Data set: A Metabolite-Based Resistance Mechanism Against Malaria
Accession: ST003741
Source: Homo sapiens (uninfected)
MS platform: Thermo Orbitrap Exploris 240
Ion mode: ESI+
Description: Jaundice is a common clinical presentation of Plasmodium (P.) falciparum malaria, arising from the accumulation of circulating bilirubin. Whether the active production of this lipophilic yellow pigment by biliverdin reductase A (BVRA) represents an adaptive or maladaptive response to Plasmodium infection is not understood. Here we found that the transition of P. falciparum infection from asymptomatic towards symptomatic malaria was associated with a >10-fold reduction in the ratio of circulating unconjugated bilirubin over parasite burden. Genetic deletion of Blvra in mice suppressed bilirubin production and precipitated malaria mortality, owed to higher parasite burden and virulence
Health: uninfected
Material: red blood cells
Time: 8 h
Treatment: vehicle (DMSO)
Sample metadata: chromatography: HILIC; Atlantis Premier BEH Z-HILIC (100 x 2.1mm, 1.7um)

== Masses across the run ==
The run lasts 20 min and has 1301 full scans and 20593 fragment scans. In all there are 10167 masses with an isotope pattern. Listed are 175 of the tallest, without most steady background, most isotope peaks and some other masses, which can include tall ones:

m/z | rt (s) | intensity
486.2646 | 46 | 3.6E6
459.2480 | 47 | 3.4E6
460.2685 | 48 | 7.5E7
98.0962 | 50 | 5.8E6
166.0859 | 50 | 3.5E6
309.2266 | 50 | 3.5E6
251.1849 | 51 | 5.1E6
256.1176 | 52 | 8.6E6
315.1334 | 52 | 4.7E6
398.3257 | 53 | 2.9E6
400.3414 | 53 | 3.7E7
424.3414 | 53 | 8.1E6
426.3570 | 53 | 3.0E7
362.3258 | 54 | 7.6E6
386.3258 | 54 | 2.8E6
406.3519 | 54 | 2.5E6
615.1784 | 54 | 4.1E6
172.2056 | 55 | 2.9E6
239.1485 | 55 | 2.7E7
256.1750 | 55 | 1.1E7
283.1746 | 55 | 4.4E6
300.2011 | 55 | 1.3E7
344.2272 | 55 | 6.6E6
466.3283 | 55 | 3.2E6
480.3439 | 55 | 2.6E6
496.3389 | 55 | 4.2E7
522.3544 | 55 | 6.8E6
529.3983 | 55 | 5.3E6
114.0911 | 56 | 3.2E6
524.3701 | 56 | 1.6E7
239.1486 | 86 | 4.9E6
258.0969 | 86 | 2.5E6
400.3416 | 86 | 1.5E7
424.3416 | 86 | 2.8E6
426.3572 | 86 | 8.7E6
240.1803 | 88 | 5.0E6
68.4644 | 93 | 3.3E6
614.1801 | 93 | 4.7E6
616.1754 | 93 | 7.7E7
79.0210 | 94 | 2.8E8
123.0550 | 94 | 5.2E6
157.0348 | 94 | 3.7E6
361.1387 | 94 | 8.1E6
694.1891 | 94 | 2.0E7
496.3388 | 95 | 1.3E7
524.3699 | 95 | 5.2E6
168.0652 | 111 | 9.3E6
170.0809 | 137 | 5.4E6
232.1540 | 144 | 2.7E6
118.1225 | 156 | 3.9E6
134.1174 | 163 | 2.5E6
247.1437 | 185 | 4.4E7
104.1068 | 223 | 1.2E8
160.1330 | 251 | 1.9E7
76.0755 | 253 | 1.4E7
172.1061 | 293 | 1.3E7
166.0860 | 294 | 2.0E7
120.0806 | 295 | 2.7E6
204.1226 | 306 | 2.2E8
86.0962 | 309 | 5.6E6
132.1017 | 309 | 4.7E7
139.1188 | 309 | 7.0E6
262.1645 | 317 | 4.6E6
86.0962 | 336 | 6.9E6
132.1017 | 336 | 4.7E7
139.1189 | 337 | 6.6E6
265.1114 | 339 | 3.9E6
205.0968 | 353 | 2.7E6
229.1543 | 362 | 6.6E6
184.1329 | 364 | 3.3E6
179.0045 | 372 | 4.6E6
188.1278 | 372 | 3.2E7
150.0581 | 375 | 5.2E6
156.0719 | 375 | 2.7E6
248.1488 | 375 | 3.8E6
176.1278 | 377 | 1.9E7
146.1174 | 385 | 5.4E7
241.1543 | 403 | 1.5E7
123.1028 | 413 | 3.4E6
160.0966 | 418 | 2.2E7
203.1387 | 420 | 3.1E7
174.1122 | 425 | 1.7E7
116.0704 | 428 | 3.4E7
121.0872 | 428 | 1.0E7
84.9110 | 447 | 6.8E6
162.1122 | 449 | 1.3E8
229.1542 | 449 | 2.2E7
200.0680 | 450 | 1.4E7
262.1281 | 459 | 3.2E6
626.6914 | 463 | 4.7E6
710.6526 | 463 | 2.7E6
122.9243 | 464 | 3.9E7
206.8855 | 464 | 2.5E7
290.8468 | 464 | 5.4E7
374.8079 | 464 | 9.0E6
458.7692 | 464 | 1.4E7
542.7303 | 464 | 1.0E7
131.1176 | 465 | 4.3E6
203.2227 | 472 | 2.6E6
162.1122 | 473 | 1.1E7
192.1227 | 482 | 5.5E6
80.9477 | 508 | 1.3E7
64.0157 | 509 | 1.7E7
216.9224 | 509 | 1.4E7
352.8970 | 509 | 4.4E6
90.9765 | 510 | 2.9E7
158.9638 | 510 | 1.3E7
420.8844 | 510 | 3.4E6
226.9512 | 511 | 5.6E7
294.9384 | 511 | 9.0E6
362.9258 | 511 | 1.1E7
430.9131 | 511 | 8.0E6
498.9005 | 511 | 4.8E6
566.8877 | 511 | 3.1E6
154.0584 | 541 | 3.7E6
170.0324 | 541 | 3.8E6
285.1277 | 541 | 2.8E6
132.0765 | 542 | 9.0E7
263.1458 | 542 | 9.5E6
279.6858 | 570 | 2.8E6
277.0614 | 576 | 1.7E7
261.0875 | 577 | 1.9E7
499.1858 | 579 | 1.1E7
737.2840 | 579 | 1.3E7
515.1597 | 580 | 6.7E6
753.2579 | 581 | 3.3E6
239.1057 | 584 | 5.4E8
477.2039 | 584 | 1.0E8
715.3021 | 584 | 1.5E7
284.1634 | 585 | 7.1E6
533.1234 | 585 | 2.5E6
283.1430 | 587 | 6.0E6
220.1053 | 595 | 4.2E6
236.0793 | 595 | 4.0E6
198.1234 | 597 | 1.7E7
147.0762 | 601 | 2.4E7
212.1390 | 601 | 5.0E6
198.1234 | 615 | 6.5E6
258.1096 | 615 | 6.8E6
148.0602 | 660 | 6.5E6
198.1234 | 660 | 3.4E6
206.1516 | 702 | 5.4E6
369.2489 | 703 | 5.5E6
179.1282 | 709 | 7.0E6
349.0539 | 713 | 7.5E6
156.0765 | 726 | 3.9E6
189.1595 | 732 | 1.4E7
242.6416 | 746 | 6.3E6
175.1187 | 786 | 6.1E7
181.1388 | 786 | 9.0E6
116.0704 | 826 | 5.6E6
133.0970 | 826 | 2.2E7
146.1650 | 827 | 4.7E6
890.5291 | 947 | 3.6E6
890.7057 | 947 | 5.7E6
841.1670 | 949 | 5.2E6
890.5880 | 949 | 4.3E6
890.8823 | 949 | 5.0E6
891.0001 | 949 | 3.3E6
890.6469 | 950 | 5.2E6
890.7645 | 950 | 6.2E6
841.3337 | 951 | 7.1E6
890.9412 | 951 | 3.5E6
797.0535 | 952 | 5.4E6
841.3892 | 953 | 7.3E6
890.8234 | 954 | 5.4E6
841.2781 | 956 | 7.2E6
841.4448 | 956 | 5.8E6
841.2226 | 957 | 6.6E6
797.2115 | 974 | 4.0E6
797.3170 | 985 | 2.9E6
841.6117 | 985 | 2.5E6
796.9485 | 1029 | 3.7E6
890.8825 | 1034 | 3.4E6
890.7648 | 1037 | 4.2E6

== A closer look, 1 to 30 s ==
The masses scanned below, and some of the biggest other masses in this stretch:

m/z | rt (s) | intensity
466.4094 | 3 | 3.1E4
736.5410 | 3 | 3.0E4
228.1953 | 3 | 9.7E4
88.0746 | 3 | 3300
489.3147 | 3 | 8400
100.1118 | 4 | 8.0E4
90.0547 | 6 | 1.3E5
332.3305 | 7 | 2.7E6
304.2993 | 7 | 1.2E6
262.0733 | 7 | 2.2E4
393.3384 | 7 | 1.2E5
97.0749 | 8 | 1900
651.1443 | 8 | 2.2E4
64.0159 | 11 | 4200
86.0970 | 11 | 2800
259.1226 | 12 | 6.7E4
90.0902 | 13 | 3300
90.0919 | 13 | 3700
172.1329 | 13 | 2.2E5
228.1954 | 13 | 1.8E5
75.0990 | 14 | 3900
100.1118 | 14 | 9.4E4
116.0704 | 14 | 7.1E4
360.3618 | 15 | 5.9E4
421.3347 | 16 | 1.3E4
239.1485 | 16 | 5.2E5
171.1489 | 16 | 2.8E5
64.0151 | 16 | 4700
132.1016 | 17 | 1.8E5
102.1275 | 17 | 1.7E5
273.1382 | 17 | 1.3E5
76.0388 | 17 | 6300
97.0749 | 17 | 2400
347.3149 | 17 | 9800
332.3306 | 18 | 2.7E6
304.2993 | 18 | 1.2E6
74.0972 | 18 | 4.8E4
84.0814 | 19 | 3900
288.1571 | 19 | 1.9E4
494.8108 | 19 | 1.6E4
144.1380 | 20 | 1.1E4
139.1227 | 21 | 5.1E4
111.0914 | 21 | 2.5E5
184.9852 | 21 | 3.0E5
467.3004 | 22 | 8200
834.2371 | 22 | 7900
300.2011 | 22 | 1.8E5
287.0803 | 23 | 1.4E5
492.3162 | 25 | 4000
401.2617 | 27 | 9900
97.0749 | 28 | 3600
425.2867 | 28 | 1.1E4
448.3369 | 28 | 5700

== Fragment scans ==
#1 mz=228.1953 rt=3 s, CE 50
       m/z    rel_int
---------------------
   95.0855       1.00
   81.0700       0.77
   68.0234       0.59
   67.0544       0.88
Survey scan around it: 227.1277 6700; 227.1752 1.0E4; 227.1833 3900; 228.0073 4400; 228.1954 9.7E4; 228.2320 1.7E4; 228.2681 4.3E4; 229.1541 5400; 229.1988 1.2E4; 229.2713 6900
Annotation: Ion formula C13H26NO2+; adduct and structure open. (p = 1.00).
Fragment ions: 67.0544 C5H7+; 81.0700 C6H9+; 95.0855 C7H11+

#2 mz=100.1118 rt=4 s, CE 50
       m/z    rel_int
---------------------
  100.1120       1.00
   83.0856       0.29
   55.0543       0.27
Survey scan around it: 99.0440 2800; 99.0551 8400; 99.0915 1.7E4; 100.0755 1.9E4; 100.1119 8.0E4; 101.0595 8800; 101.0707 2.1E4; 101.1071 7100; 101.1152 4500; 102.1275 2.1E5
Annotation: Ion formula C6H14N+; adduct and structure open. (p = 1.00).
Fragment ions: 55.0543 C4H7+ (C2H7N lost); 83.0856 C6H11+ (NH3 lost); 100.1120 C6H14N+ (precursor)

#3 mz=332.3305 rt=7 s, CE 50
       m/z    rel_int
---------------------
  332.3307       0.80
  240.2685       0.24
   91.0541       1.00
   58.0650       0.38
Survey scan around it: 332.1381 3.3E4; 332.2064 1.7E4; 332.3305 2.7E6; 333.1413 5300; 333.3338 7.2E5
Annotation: Benzyl-dimethyl-tetradecylammonium, CCCCCCCCCCCCCC[N+](C)(C)Cc1ccccc1 or a close isomer (C23H42N, [M]+). (p = 0.97). Class: Benzene and substituted derivatives.
Fragment ions: 58.0650 C3H8N+; 91.0541 C7H7+; 240.2685 C16H34N+ (C7H8 lost); 332.3307 C23H42N+ (precursor)

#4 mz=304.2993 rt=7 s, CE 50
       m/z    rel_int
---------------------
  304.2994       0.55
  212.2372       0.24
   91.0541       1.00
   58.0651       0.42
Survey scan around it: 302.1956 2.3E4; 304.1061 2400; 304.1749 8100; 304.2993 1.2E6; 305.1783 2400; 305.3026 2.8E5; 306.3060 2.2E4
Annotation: Benzododecinium, CCCCCCCCCCCC[N+](C)(C)Cc1ccccc1 or a close isomer (C21H38N, [M]+). (p = 0.97). Class: Benzene and substituted derivatives.
Fragment ions: 58.0651 C3H8N+; 91.0541 C7H7+; 212.2372 C14H30N+ (C7H8 lost); 304.2994 C21H38N+ (precursor)

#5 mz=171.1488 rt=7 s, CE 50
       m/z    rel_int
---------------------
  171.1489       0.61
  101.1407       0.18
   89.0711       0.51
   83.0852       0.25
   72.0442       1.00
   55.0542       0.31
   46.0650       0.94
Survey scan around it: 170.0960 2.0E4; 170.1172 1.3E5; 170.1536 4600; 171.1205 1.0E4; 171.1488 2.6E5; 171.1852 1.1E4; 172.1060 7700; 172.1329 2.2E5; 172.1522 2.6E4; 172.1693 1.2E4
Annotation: C9H18N2O, seen as [M+H]+; assigned to 3-Cyclohexyl-1,1-dimethylurea, CN(C)C(=O)NC1CCCCC1. (p = 0.92). Class: Organic carbonic acids and derivatives.
Ranked candidates for C9H18N2O [M+H]+: 0.92 3-Cyclohexyl-1,1-dimethylurea, CN(C)C(=O)NC1CCCCC1; 0.08 none of these
Fragment ions: 46.0650 C2H8N+; 55.0542 C4H7+; 72.0442 C3H6NO+ (C6H13N lost); 83.0852 C6H11+ (C3H8N2O lost); 89.0711 C3H9N2O+ (C6H10 lost); 171.1489 C9H19N2O+ (precursor)

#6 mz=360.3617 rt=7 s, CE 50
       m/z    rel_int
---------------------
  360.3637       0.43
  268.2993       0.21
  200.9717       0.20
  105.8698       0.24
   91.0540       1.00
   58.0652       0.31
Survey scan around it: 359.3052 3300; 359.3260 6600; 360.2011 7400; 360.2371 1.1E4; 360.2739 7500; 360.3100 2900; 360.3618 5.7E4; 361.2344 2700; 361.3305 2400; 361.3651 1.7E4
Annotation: Ion formula C25H46N+; adduct and structure open. (p = 1.00). Class: Benzene and substituted derivatives.
Fragment ions: 58.0652 C3H8N+; 91.0540 C7H7+; 268.2993 C18H38N+ (C7H8 lost); 360.3637 C25H46N+ (precursor)

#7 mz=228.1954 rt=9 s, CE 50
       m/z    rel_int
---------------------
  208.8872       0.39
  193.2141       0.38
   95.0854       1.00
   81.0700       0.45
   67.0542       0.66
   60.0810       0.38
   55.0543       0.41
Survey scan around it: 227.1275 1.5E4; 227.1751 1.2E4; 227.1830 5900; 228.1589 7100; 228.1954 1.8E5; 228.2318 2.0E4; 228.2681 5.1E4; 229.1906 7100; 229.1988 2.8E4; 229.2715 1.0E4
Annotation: Ion formula C13H26NO2+; adduct and structure open. (p = 1.00).
Fragment ions: 55.0543 C4H7+; 67.0542 C5H7+; 81.0700 C6H9+; 95.0854 C7H11+

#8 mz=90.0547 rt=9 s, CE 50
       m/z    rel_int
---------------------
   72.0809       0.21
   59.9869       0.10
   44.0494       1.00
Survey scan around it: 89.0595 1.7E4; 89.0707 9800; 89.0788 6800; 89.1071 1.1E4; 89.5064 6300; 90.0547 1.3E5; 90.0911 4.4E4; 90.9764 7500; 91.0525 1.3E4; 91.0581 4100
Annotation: Ion formula C3H8NO2+; adduct and structure open. (p = 1.00).
Ranked candidates for C3H7NO2 [M+H]+: 0.14 Alanine, CC(N)C(=O)O; 0.86 none of these
Fragment ions: 44.0494 C2H6N+ (CH2O2 lost)

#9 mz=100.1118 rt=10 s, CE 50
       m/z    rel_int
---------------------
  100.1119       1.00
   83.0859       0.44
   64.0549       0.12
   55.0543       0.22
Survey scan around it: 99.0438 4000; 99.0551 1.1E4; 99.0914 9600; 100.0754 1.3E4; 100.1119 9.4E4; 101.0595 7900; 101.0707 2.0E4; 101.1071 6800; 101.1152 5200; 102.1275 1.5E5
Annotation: Ion formula C6H14N+; adduct and structure open. (p = 1.00).
Fragment ions: 55.0543 C4H7+ (C2H7N lost); 83.0859 C6H11+ (NH3 lost); 100.1119 C6H14N+ (precursor)

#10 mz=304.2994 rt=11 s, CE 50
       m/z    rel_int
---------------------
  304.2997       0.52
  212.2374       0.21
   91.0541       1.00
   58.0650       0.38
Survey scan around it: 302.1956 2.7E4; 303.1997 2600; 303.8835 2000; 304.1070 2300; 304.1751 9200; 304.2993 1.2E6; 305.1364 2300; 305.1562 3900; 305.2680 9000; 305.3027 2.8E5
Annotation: Ion formula C21H38N+; adduct and structure open. (p = 1.00). Class: Benzene and substituted derivatives.
Fragment ions: 58.0650 C3H8N+; 91.0541 C7H7+; 212.2374 C14H30N+ (C7H8 lost); 304.2997 C21H38N+ (precursor)

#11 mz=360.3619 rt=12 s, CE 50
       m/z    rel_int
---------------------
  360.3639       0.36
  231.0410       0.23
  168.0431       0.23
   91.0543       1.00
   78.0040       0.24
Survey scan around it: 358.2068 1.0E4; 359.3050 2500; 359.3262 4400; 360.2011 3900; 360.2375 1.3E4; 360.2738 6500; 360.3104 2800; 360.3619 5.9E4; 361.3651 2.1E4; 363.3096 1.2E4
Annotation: Ion formula C25H46N+; adduct and structure open. (p = 0.95). Class: Benzene and substituted derivatives.
Fragment ions: 91.0543 C7H7+; 360.3639 C25H46N+ (precursor)

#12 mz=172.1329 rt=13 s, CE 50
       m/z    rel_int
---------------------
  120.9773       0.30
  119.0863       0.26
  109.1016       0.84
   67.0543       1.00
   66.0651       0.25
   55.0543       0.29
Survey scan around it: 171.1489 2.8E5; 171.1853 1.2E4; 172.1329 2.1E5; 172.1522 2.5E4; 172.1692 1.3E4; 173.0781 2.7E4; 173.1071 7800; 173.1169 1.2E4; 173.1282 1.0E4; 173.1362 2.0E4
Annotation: Ion formula C9H18NO2+; adduct and structure open. (p = 1.00).
Fragment ions: 55.0543 C4H7+; 67.0543 C5H7+; 109.1016 C8H13+ (CH5NO2 lost); 119.0863 C9H11+ (2 H2O + NH3 lost)

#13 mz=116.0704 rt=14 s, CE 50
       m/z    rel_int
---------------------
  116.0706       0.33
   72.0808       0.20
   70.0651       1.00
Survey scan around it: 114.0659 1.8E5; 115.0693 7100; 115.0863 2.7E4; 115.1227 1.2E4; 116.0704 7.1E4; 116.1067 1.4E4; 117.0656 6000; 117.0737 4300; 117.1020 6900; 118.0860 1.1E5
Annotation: C5H9NO2, seen as [M+H]+; assigned to Proline, O=C(O)C1CCCN1. (p = 0.96). Class: Carboxylic acids and derivatives.
Ranked candidates for C5H9NO2 [M+H]+: 0.96 Proline, O=C(O)C1CCCN1; 0.04 none of these
Fragment ions: 70.0651 C4H8N+ pyrrolinium (proline/pyrrolidine immonium); 72.0808 C4H10N+ (CO2 lost); 116.0706 C5H10NO2+ (precursor)

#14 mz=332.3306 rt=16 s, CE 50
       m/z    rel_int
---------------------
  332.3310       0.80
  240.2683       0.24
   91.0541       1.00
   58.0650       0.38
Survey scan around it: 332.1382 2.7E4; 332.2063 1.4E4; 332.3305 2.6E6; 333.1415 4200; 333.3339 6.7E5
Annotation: Benzyl-dimethyl-tetradecylammonium, CCCCCCCCCCCCCC[N+](C)(C)Cc1ccccc1 or a close isomer (C23H42N, [M]+). (p = 0.97). Class: Benzene and substituted derivatives.
Fragment ions: 58.0650 C3H8N+; 91.0541 C7H7+; 240.2683 C16H34N+ (C7H8 lost); 332.3310 C23H42N+ (precursor)

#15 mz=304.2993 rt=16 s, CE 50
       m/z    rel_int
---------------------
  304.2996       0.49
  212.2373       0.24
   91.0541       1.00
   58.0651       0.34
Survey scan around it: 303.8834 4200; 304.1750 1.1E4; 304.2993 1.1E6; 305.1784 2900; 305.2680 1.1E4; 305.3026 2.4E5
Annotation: Benzododecinium, CCCCCCCCCCCC[N+](C)(C)Cc1ccccc1 or a close isomer (C21H38N, [M]+). (p = 0.97). Class: Benzene and substituted derivatives.
Fragment ions: 58.0651 C3H8N+; 91.0541 C7H7+; 212.2373 C14H30N+ (C7H8 lost); 304.2996 C21H38N+ (precursor)

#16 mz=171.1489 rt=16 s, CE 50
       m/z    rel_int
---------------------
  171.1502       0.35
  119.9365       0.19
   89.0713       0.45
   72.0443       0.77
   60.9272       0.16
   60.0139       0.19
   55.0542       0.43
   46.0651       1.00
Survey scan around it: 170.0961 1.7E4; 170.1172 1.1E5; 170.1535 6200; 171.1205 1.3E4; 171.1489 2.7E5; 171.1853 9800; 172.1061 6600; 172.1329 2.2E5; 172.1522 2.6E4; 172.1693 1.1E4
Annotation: C9H19N2O+; most likely C9H18N2O as [M+H]+. No structure assigned. (p = 0.98). Class: Organic carbonic acids and derivatives.
Ranked candidates for C9H18N2O [M+H]+: 0.19 3-Cyclohexyl-1,1-dimethylurea, CN(C)C(=O)NC1CCCCC1; 0.81 none of these
Fragment ions: 46.0651 C2H8N+; 55.0542 C4H7+; 72.0443 C3H6NO+ (C6H13N lost); 89.0713 C3H9N2O+ (C6H10 lost); 171.1502 C9H19N2O+ (precursor)

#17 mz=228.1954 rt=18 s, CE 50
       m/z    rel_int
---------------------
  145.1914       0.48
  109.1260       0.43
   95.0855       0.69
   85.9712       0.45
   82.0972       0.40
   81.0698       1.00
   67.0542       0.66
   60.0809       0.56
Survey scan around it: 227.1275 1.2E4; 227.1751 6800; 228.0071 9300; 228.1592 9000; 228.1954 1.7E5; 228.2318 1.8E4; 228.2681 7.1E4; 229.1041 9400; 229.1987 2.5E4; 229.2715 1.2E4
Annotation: Ion formula C13H26NO2+; adduct and structure open. (p = 0.98).
Fragment ions: 60.0809 C3H10N+; 67.0542 C5H7+; 81.0698 C6H9+; 95.0855 C7H11+

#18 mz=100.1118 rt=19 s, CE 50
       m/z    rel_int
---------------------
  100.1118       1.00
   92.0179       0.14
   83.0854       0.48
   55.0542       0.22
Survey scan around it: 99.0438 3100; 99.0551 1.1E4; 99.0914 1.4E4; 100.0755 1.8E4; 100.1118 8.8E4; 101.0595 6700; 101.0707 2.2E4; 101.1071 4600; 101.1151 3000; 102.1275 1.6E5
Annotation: Ion formula C6H14N+; adduct and structure open. (p = 1.00).
Fragment ions: 55.0542 C4H7+ (C2H7N lost); 83.0854 C6H11+ (NH3 lost); 100.1118 C6H14N+ (precursor)

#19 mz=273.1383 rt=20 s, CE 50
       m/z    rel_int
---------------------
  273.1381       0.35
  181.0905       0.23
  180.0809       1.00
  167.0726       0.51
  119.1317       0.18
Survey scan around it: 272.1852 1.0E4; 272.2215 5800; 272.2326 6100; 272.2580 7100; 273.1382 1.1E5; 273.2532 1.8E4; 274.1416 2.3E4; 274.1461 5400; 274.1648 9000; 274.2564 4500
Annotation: Ion formula C19H17N2+; adduct and structure open. (p = 0.93).
Ranked candidates for C19H16N2 [M+H]+: 0.08 N,N'-diphenylbenzenecarboximidamide, c1ccc(N=C(Nc2ccccc2)c2ccccc2)cc1; 0.03 N-(benzhydrylideneamino)aniline, c1ccc(NN=C(c2ccccc2)c2ccccc2)cc1; 0.89 none of these
Fragment ions: 167.0726 C12H9N+•; 180.0809 C13H10N+ (C6H7N lost); 273.1381 C19H17N2+ (precursor)

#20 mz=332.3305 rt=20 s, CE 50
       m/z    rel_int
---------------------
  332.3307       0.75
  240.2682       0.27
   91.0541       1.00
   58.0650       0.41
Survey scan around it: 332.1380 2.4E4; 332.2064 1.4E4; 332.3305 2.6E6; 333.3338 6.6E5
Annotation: Benzyl-dimethyl-tetradecylammonium, CCCCCCCCCCCCCC[N+](C)(C)Cc1ccccc1 or a close isomer (C23H42N, [M]+). (p = 0.97). Class: Benzene and substituted derivatives.
Fragment ions: 58.0650 C3H8N+; 91.0541 C7H7+; 240.2682 C16H34N+ (C7H8 lost); 332.3307 C23H42N+ (precursor)

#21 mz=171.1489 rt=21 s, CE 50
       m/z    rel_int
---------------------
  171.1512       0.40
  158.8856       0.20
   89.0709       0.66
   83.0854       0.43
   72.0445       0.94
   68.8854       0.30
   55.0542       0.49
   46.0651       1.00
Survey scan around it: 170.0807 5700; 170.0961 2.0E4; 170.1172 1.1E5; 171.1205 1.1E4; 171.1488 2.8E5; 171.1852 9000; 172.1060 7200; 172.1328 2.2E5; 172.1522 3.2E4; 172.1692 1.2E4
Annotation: C9H18N2O, seen as [M+H]+; assigned to 3-Cyclohexyl-1,1-dimethylurea, CN(C)C(=O)NC1CCCCC1. (p = 0.92). Class: Organic carbonic acids and derivatives.
Ranked candidates for C9H18N2O [M+H]+: 0.92 3-Cyclohexyl-1,1-dimethylurea, CN(C)C(=O)NC1CCCCC1; 0.08 none of these
Fragment ions: 46.0651 C2H8N+; 55.0542 C4H7+; 72.0445 C3H6NO+ (C6H13N lost); 83.0854 C6H11+ (C3H8N2O lost); 89.0709 C3H9N2O+ (C6H10 lost)

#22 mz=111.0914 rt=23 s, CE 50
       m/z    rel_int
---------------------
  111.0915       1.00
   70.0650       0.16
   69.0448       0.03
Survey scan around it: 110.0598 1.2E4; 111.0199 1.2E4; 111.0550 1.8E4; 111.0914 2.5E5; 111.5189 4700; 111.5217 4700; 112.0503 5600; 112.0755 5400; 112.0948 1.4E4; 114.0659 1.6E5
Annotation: Ion formula C6H11N2+; adduct and structure open. (p = 1.00).
Fragment ions: 69.0448 C3H5N2+ (C3H6 lost); 70.0650 C4H8N+ (C2H3N lost); 111.0915 C6H11N2+ (precursor)

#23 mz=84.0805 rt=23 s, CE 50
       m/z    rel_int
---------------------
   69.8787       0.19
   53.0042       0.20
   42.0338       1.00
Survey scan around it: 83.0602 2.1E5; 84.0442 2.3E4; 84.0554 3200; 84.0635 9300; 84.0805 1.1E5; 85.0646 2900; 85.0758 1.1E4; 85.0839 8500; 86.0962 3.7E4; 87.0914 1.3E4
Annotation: Ion formula C5H10N+; adduct and structure open. Possibly formed in the source. (p = 0.96).
Fragment ions: 42.0338 C2H4N+ (C3H6 lost)

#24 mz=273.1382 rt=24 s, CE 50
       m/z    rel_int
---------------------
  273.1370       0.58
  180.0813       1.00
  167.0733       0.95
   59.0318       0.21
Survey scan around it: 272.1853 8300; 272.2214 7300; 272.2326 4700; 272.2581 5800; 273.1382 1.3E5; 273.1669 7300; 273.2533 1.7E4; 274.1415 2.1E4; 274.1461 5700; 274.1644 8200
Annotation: Ion formula probably C19H17N2+. This scan alone may not settle the call. (p = 0.90).
Ranked candidates for C19H16N2 [M+H]+: 0.08 N,N'-diphenylbenzenecarboximidamide, c1ccc(N=C(Nc2ccccc2)c2ccccc2)cc1; 0.03 N-(benzhydrylideneamino)aniline, c1ccc(NN=C(c2ccccc2)c2ccccc2)cc1; 0.89 none of these
Fragment ions: 167.0733 C12H9N+•; 180.0813 C13H10N+ (C6H7N lost); 273.1370 C19H17N2+ (precursor)

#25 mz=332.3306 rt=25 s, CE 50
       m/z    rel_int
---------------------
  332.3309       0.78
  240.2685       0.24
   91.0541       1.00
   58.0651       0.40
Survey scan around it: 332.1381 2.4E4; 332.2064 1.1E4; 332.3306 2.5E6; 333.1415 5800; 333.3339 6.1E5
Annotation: Benzyl-dimethyl-tetradecylammonium, CCCCCCCCCCCCCC[N+](C)(C)Cc1ccccc1 or a close isomer (C23H42N, [M]+). (p = 0.97). Class: Benzene and substituted derivatives.
Fragment ions: 58.0651 C3H8N+; 91.0541 C7H7+; 240.2685 C16H34N+ (C7H8 lost); 332.3309 C23H42N+ (precursor)

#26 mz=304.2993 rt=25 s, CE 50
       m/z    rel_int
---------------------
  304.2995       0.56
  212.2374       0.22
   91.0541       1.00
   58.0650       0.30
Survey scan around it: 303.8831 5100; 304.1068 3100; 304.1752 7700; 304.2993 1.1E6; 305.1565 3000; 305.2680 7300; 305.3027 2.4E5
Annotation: Benzododecinium, CCCCCCCCCCCC[N+](C)(C)Cc1ccccc1 or a close isomer (C21H38N, [M]+). (p = 0.97). Class: Benzene and substituted derivatives.
Fragment ions: 58.0650 C3H8N+; 91.0541 C7H7+; 212.2374 C14H30N+ (C7H8 lost); 304.2995 C21H38N+ (precursor)

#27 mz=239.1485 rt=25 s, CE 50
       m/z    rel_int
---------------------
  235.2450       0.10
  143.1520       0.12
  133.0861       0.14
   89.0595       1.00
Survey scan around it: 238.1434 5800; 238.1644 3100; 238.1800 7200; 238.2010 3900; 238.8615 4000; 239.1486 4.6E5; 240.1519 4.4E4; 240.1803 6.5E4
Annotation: Tentatively pentaethylene glycol, OCCOCCOCCOCCOCCO (C10H22O6, [M+H]+). (p = 0.52).
Ranked candidates for C10H22O6 [M+H]+: 0.52 pentaethylene glycol, OCCOCCOCCOCCOCCO; 0.48 none of these
Fragment ions: 89.0595 C4H9O2+; 133.0861 C6H13O3+

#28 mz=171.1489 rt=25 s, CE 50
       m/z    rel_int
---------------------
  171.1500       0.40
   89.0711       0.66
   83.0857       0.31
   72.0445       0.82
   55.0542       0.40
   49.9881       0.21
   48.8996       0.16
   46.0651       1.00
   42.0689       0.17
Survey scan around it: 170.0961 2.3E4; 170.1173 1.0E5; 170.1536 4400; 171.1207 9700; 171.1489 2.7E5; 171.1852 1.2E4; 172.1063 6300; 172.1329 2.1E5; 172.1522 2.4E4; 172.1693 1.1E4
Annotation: C9H18N2O, seen as [M+H]+; assigned to 3-Cyclohexyl-1,1-dimethylurea, CN(C)C(=O)NC1CCCCC1. (p = 0.91). Class: Organic carbonic acids and derivatives.
Ranked candidates for C9H18N2O [M+H]+: 0.91 3-Cyclohexyl-1,1-dimethylurea, CN(C)C(=O)NC1CCCCC1; 0.09 none of these
Fragment ions: 46.0651 C2H8N+; 55.0542 C4H7+; 72.0445 C3H6NO+ (C6H13N lost); 83.0857 C6H11+ (C3H8N2O lost); 89.0711 C3H9N2O+ (C6H10 lost); 171.1500 C9H19N2O+ (precursor)

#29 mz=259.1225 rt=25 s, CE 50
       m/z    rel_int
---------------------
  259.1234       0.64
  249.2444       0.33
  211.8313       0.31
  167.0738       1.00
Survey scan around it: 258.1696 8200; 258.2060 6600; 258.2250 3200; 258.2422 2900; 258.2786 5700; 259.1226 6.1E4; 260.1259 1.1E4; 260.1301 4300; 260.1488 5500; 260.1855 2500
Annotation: Ion formula probably C18H15N2+. This scan alone may not settle the call. (p = 0.81).
Fragment ions: 167.0738 C12H9N+•; 259.1234 C18H15N2+ (precursor)

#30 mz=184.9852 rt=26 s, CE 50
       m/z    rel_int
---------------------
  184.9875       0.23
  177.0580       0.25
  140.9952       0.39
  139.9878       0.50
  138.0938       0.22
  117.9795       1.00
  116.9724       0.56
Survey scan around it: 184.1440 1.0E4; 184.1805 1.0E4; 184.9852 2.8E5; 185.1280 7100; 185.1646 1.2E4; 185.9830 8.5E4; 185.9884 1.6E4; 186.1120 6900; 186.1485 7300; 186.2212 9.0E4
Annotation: Likely inorganic or metal-containing ion. (p = 0.80)

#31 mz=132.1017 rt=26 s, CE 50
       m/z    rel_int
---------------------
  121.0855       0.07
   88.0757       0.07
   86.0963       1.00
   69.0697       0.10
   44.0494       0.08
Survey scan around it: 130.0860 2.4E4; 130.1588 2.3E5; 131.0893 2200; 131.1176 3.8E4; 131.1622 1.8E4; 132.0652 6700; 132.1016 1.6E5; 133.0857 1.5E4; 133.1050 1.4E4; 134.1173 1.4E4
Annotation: C6H14NO2+; most likely C6H13NO2 as [M+H]+. No structure assigned. (p = 0.85). Class: Carboxylic acids and derivatives.
Fragment ions: 44.0494 C2H6N+ (C4H8O2 lost); 69.0697 C5H9+ (CH5NO2 lost); 86.0963 C5H12N+ (CH2O2 lost); 88.0757 C4H10NO+ (C2H4O lost)

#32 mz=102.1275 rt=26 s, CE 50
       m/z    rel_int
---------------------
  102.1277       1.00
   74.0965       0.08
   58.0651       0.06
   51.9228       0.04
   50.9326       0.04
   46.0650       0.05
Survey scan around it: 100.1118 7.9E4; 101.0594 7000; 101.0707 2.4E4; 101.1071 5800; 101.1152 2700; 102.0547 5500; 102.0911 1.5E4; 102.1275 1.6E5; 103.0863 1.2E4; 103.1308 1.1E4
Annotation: C6H16N+; most likely C6H15N as [M+H]+. No structure assigned. (p = 0.83). Class: Organonitrogen compounds.
Ranked candidates for C6H15N [M+H]+: 0.41 Triethylamine, CCN(CC)CC; 0.26 hexylamine, CCCCCCN; 0.06 methanidyl(pentan-2-yl)azanium, [CH2-][NH2+]C(C)CCC; 0.27 none of these
Fragment ions: 46.0650 C2H8N+ (C4H8 lost); 58.0651 C3H8N+ (C3H8 lost); 74.0965 C4H12N+ (C2H4 lost); 102.1277 C6H16N+ (precursor)

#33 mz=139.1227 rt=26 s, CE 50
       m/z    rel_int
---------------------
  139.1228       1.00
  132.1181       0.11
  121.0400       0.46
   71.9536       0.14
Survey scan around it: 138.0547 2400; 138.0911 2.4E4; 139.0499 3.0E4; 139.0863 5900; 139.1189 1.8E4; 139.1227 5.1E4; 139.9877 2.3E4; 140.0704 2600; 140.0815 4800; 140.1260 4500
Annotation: Ion formula probably C8H15N2+. The spectrum may be mixed.

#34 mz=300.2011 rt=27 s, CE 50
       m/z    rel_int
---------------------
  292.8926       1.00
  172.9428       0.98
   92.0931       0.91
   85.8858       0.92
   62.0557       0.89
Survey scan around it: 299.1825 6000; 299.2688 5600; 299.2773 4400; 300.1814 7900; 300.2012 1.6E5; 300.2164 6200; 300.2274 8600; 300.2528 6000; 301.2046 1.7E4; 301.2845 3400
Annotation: Ion formula C12H30NO7+; adduct and structure open. This scan alone may not settle the call. Much of the strong signal is not assigned to this ion.

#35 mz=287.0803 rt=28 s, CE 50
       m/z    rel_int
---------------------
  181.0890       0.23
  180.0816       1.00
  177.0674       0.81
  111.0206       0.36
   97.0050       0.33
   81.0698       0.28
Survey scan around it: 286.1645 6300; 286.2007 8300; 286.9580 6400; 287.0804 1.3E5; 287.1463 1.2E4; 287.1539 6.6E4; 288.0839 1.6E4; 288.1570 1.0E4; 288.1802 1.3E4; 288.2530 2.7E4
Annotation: C9H21O6P2+; most likely C9H20O6P2 as [M+H]+. No structure assigned. (p = 0.70).
Ranked candidates for C9H20O6P2 [M+H]+: 0.38 CCC1(COP(C)(=O)OC)COP(C)(=O)OC1; 0.62 none of these
Fragment ions: 81.0698 C6H9+; 97.0050 CH6O3P+; 111.0206 C2H8O3P+; 177.0674 C7H14O3P+

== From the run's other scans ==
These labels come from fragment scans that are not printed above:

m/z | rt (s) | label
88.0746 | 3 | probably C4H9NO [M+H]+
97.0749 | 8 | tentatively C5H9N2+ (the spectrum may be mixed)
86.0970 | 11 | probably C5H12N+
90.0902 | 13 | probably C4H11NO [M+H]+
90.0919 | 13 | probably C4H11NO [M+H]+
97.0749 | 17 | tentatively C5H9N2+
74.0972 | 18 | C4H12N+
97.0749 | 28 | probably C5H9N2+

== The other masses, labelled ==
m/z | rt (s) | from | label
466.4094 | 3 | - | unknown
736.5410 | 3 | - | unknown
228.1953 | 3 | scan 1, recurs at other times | C13H26NO2+ (perhaps background, or a peak's tail)
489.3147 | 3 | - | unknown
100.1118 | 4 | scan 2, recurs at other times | C6H14N+ (perhaps background, or a peak's tail)
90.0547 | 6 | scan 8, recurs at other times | C3H8NO2+ (perhaps background, or a peak's tail)
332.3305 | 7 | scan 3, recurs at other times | Benzyl-dimethyl-tetradecylammonium or an isomer, C23H42N [M]+, usually a lab contaminant (perhaps background, or a peak's tail)
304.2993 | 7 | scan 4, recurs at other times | Benzododecinium or an isomer, C21H38N [M]+, usually a lab contaminant (perhaps background, or a peak's tail)
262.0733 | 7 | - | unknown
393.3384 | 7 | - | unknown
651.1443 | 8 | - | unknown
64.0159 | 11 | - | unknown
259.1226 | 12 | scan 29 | tentatively C18H15N2+
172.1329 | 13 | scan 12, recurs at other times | C9H18NO2+ (perhaps background, or a peak's tail)
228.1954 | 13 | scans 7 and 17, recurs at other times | C13H26NO2+ (perhaps background, or a peak's tail)
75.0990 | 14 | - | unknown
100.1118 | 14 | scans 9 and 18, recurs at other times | C6H14N+ (perhaps background, or a peak's tail)
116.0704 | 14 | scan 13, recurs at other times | Proline, C5H9NO2 [M+H]+ (perhaps background, or a peak's tail)
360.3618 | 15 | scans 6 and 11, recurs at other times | C25H46N+ (perhaps background, or a peak's tail)
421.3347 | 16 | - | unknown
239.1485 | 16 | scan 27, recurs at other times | tentatively pentaethylene glycol, C10H22O6 [M+H]+, usually a lab contaminant (perhaps background, or a peak's tail)
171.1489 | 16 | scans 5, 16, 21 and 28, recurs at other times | 3-Cyclohexyl-1,1-dimethylurea, C9H18N2O [M+H]+ (perhaps background, or a peak's tail)
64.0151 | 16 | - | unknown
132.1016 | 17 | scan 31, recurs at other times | probably C6H13NO2 [M+H]+ (perhaps background, or a peak's tail)
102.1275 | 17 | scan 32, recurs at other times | probably C6H15N [M+H]+ (perhaps background, or a peak's tail)
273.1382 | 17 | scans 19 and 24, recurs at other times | C19H17N2+ (perhaps background, or a peak's tail)
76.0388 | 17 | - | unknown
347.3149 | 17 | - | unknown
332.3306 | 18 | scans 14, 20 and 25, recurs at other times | Benzyl-dimethyl-tetradecylammonium or an isomer, C23H42N [M]+, usually a lab contaminant (perhaps background, or a peak's tail)
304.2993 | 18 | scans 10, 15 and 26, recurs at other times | Benzododecinium or an isomer, C21H38N [M]+, usually a lab contaminant (perhaps background, or a peak's tail)
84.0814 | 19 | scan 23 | C5H10N+
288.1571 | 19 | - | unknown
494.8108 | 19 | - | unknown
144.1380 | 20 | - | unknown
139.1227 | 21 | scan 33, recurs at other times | tentatively C8H15N2+ (the spectrum may be mixed) (perhaps background, or a peak's tail)
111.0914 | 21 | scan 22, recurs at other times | C6H11N2+ (perhaps background, or a peak's tail)
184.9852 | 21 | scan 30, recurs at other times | probably an inorganic or metal-containing ion (perhaps background, or a peak's tail)
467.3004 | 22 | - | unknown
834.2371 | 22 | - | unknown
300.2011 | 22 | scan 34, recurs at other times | probably C12H30NO7+ (the spectrum may be mixed) (perhaps background, or a peak's tail)
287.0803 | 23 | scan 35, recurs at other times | probably C9H20O6P2 [M+H]+ (perhaps background, or a peak's tail)
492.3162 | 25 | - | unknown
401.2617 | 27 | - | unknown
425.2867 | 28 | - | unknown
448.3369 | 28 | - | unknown